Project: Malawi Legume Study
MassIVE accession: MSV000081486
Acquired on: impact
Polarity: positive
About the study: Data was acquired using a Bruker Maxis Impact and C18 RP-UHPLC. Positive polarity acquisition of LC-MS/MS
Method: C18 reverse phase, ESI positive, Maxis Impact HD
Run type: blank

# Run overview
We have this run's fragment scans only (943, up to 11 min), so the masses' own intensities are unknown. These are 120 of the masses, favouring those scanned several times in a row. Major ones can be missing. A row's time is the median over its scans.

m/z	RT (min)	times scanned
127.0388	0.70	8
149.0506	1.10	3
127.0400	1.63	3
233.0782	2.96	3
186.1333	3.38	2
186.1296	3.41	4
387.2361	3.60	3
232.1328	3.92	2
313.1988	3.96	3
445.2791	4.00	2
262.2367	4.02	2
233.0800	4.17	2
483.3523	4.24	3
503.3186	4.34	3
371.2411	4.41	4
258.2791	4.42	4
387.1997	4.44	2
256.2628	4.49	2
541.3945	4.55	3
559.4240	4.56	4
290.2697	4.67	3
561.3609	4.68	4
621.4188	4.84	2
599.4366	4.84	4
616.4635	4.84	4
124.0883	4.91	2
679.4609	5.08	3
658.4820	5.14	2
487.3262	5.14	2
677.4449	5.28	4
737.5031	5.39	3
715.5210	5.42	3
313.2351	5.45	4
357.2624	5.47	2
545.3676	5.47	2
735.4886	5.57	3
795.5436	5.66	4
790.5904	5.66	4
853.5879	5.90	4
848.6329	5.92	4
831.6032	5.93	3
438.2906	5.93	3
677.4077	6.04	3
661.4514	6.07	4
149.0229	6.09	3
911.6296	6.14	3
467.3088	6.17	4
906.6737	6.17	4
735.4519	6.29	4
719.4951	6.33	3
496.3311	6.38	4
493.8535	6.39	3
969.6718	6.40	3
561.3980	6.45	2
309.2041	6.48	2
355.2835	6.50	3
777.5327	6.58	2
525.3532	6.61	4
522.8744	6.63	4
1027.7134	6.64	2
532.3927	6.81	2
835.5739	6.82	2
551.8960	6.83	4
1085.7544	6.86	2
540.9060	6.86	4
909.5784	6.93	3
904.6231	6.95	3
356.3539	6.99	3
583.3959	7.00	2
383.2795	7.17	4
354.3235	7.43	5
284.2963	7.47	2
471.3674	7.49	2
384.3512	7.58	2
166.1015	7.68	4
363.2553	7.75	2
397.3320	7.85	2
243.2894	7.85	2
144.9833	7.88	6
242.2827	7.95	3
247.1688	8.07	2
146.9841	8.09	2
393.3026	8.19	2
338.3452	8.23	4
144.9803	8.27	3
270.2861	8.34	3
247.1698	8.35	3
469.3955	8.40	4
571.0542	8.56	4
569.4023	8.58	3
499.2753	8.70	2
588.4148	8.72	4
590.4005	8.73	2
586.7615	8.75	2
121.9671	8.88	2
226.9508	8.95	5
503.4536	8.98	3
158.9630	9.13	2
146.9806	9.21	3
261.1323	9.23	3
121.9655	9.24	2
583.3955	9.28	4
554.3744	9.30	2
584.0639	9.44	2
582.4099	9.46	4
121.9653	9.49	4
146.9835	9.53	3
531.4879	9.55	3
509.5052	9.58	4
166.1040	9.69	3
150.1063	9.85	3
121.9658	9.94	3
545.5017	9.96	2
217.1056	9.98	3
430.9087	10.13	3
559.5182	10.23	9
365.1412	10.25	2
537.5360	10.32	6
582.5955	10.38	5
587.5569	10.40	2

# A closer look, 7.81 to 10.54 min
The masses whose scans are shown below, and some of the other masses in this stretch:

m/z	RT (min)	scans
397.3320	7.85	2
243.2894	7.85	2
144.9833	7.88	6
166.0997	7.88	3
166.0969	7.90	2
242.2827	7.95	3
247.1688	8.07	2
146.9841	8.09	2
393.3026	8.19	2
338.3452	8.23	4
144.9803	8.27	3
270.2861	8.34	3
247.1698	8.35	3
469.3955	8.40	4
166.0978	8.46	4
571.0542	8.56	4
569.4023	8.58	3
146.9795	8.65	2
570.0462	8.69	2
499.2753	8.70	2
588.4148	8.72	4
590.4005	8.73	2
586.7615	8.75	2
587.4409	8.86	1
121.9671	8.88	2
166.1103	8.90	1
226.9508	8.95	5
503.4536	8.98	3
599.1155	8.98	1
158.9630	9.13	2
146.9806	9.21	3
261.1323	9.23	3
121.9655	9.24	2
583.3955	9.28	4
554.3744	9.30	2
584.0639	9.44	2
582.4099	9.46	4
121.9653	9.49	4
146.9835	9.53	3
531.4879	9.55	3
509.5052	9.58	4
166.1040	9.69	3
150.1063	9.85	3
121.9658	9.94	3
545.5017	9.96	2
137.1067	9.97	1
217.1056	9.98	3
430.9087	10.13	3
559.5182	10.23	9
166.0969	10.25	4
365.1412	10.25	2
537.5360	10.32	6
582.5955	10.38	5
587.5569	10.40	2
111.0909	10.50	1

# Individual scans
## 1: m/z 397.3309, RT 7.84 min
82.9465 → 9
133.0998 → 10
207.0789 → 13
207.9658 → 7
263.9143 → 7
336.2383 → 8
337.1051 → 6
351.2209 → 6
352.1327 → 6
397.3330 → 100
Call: Best ion formula, uncertain: C24H45O4+. Another ion of the same compound would help confirm this.

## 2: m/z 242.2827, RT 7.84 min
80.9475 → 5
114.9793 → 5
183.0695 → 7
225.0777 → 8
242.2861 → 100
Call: Best ion formula, uncertain: C16H36N+. This scan alone may not settle the call.

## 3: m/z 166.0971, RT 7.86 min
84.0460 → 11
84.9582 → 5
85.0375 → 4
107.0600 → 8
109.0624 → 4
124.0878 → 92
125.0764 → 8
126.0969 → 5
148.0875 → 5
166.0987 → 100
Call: C8H12N3O+; most likely C8H11N3O as [M+H]+. No structure assigned. (p = 0.88).
Assigned peaks: 166.0987 C8H12N3O+ precursor; 148.0875 C8H10N3+; 124.0878 C6H10N3+; 107.0600 C6H7N2+
Possible structures for C8H11N3O [M+H]+ (probability): 0.08 CC(=O)Nc1ccc(C)c(N)n1 (in silico); 0.04 CC(=O)Nc1cc(C)cc(N)n1 (in silico); 0.03 CC(=O)Nc1nc(N)ccc1C (in silico); 0.85 not listed

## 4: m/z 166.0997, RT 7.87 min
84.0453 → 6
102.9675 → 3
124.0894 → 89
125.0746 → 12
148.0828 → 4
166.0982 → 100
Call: C8H12N3O+; most likely C8H11N3O as [M+H]+. No structure assigned.

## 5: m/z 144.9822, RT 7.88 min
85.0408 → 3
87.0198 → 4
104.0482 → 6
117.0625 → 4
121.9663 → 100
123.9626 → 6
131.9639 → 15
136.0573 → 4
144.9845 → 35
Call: Reads as inorganic or metal-containing ion. (p = 0.80)

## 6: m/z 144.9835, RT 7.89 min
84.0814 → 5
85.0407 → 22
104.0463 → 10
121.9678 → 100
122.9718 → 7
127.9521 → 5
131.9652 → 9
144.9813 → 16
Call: Best ion formula, uncertain: C5H2N2NaS+. This scan alone may not settle the call. Some main peaks are unassigned, so the spectrum may be mixed.

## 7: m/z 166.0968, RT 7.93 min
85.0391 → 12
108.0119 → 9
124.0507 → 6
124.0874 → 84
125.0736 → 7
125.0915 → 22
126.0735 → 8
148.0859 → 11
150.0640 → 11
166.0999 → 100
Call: Ranked ion formulas (unconfirmed): C8H12N3O+ 0.53. Top candidate: [M+H]+ of C8H11N3O. Assuming C8H12N3O+: assigned product ions: 148.0859 C8H10N3+, 124.0874 C6H10N3+, 124.0507 C5H6N3O+, 85.0391 C3H5N2O+. Losses from the precursor: H2O to 148.0859.

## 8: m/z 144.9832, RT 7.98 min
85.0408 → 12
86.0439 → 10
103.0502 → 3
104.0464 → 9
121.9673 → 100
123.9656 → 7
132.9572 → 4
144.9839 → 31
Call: Best ion formula, uncertain: C5H2N2NaS+. This scan alone may not settle the call. Some main peaks are unassigned, so the spectrum may be mixed.

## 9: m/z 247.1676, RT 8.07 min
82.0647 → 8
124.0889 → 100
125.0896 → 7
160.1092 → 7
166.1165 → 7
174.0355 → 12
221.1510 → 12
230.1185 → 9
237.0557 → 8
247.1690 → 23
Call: Composition C12H19N6+; not identified further. This scan alone may not settle the call. Some main peaks are unassigned, so the spectrum may be mixed.

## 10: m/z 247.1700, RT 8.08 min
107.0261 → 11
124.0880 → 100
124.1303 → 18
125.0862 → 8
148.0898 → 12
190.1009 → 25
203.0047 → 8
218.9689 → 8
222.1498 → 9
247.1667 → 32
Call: Best ion formula, uncertain: C16H23O2+. (p = 0.81)

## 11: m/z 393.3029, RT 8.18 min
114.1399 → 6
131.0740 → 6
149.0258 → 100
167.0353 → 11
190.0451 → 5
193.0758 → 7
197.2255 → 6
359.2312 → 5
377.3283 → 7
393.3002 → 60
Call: Best ion formula, uncertain: C24H41O4+. This scan alone may not settle the call. Some main peaks are unassigned, so the spectrum may be mixed.

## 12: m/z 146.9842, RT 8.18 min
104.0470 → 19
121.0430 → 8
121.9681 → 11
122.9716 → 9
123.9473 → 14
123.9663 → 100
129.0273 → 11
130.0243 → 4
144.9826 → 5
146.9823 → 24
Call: Reads as inorganic or metal-containing ion. (p = 0.80)

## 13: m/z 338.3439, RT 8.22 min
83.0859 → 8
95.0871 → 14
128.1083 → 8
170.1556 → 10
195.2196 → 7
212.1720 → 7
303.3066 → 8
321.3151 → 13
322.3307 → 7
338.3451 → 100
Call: Best ion formula, uncertain: C22H44NO+.

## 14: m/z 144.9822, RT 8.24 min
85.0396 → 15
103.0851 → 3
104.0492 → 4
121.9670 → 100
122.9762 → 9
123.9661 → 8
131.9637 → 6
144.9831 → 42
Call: Reads as inorganic or metal-containing ion. (p = 0.80)

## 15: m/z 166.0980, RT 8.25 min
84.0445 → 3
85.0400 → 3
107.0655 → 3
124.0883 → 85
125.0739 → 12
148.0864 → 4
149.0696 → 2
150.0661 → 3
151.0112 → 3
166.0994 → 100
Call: Ranked ion formulas (unconfirmed): C8H12N3O+ 0.93. Top candidate: [M+H]+ of C8H11N3O. Losses from the precursor: C2H2O to 124.0883.

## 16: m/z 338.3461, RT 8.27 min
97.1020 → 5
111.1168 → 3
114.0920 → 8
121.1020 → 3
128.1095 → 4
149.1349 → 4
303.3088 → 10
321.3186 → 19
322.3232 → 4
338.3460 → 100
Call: Losses from the precursor: NH3 to 321.3186, H2O + NH3 to 303.3088. Fragments with one fitting formula: 121.1020 C9H13+, 114.0920 C6H12NO+, 111.1168 C8H15+, 97.1020 C7H13+.

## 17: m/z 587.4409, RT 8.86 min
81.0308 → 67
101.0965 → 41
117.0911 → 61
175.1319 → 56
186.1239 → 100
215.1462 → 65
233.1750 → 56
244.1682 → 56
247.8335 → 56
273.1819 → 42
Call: No annotation.

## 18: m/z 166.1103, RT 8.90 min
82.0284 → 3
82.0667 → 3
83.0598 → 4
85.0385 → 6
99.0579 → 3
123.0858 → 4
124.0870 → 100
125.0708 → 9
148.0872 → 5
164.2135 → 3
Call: C7H12N5+; most likely C7H11N5 as [M+H]+. No structure assigned. (p = 0.91).
Assigned peaks: 124.0870 C6H10N3+; 83.0598 C4H7N2+
Possible structures for C7H11N5 [M+H]+ (probability): 0.21 2-(4,6-dimethylpyrimidin-2-yl)guanidine, Cc1cc(C)nc(N=C(N)N)n1; 0.08 2-(2,6-dimethylpyrimidin-4-yl)guanidine, Cc1cc(N=C(N)N)nc(C)n1; 0.71 not listed

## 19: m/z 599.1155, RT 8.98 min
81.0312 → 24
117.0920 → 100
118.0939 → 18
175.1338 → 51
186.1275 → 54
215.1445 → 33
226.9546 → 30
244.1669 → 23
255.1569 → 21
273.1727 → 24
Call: Fragments with one fitting formula: 117.0920 C6H13O2+.

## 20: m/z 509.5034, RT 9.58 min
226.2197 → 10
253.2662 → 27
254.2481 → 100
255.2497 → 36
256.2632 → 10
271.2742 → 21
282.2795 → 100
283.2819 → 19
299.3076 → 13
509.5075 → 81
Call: C32H65N2O2+; most likely C32H64N2O2 as [M+H]+. No structure assigned. (p = 0.92).
Assigned peaks: 509.5075 C32H65N2O2+ precursor; 299.3076 C18H39N2O+; 282.2795 C18H36NO+; 271.2742 C16H35N2O+; 256.2632 C16H34NO+; 254.2481 C16H32NO+
Possible structures for C32H64N2O2 [M+H]+ (probability): 0.50 N-[2-(tetradecanoylamino)ethyl]hexadecanamide, CCCCCCCCCCCCCCCC(=O)NCCNC(=O)CCCCCCCCCCCCC; 0.50 not listed

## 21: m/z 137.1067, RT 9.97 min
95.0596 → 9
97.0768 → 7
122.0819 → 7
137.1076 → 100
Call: Composition C8H13N2+; not identified further. (p = 1.00).
Assigned peaks: 137.1076 C8H13N2+ precursor; 97.0768 C5H9N2+; 95.0596 C5H7N2+

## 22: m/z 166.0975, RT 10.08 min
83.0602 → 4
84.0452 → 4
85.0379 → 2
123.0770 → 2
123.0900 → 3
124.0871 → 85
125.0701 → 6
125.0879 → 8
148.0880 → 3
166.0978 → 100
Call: C8H12N3O+; most likely C8H11N3O as [M+H]+. No structure assigned. (p = 0.98).
Assigned peaks: 166.0978 C8H12N3O+ precursor; 125.0701 C6H9N2O+; 124.0871 C6H10N3+; 84.0452 C4H6NO+; 83.0602 C4H7N2+
Possible structures for C8H11N3O [M+H]+ (probability): 0.05 N-(4,6-dimethylpyrimidin-2-yl)acetamide, CC(=O)Nc1nc(C)cc(C)n1; 0.05 N-(2,5-dimethylpyrimidin-4-yl)acetamide, CC(=O)Nc1nc(C)ncc1C (in silico); 0.90 not listed

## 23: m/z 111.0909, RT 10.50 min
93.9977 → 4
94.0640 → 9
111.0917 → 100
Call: Composition C6H11N2+; not identified further. This scan alone may not settle the call. (p = 0.94).
Assigned peaks: 111.0917 C6H11N2+ precursor; 94.0640 C6H8N+

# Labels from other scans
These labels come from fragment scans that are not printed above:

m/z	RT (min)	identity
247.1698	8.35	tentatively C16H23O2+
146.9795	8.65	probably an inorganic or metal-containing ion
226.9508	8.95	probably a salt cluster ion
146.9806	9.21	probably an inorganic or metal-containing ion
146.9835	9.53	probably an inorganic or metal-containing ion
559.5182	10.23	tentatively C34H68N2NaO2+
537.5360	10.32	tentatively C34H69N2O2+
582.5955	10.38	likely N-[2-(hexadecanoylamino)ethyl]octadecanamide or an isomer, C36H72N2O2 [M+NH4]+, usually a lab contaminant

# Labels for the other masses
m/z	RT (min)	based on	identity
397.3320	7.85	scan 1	tentatively C24H45O4+
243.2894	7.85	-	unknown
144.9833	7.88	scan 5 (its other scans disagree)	probably an inorganic or metal-containing ion
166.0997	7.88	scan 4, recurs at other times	probably C8H11N3O [M+H]+ (perhaps background, or a peak's tail)
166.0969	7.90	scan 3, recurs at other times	probably C8H11N3O [M+H]+ (perhaps background, or a peak's tail)
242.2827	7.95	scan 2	tentatively C16H36N+
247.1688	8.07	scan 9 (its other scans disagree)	probably C12H19N6+ (the spectrum may be mixed)
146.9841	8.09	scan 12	probably an inorganic or metal-containing ion
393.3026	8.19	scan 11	tentatively C24H41O4+ (the spectrum may be mixed)
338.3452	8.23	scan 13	tentatively C22H44NO+
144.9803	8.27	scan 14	probably an inorganic or metal-containing ion
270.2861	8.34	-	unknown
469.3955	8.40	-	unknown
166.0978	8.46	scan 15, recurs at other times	unknown (perhaps background, or a peak's tail)
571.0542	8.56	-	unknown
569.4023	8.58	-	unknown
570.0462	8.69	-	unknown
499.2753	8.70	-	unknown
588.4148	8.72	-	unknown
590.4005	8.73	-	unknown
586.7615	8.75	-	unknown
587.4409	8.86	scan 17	unknown
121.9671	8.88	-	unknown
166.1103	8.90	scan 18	probably C7H11N5 [M+H]+
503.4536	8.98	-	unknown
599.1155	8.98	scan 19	unknown
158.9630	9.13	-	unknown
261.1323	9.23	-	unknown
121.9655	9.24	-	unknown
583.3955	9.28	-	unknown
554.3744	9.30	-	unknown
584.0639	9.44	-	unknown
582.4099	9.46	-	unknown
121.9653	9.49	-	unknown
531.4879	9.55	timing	probably [M+Na]+ of the molecule that gives 509.5052 (C32H64N2O2)
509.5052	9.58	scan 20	probably C32H64N2O2 [M+H]+
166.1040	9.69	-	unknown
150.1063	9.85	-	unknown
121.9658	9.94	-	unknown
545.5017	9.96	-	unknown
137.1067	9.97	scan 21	C8H13N2+
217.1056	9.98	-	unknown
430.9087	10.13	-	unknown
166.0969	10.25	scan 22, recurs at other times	probably C8H11N3O [M+H]+ (perhaps background, or a peak's tail)
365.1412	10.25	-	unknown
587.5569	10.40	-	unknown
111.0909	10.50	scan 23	probably C6H11N2+

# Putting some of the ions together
- At 9.58 min, 2 masses probably come from one molecule, C32H64N2O2: 509.5052 [M+H]+ and 531.4879 [M+Na]+.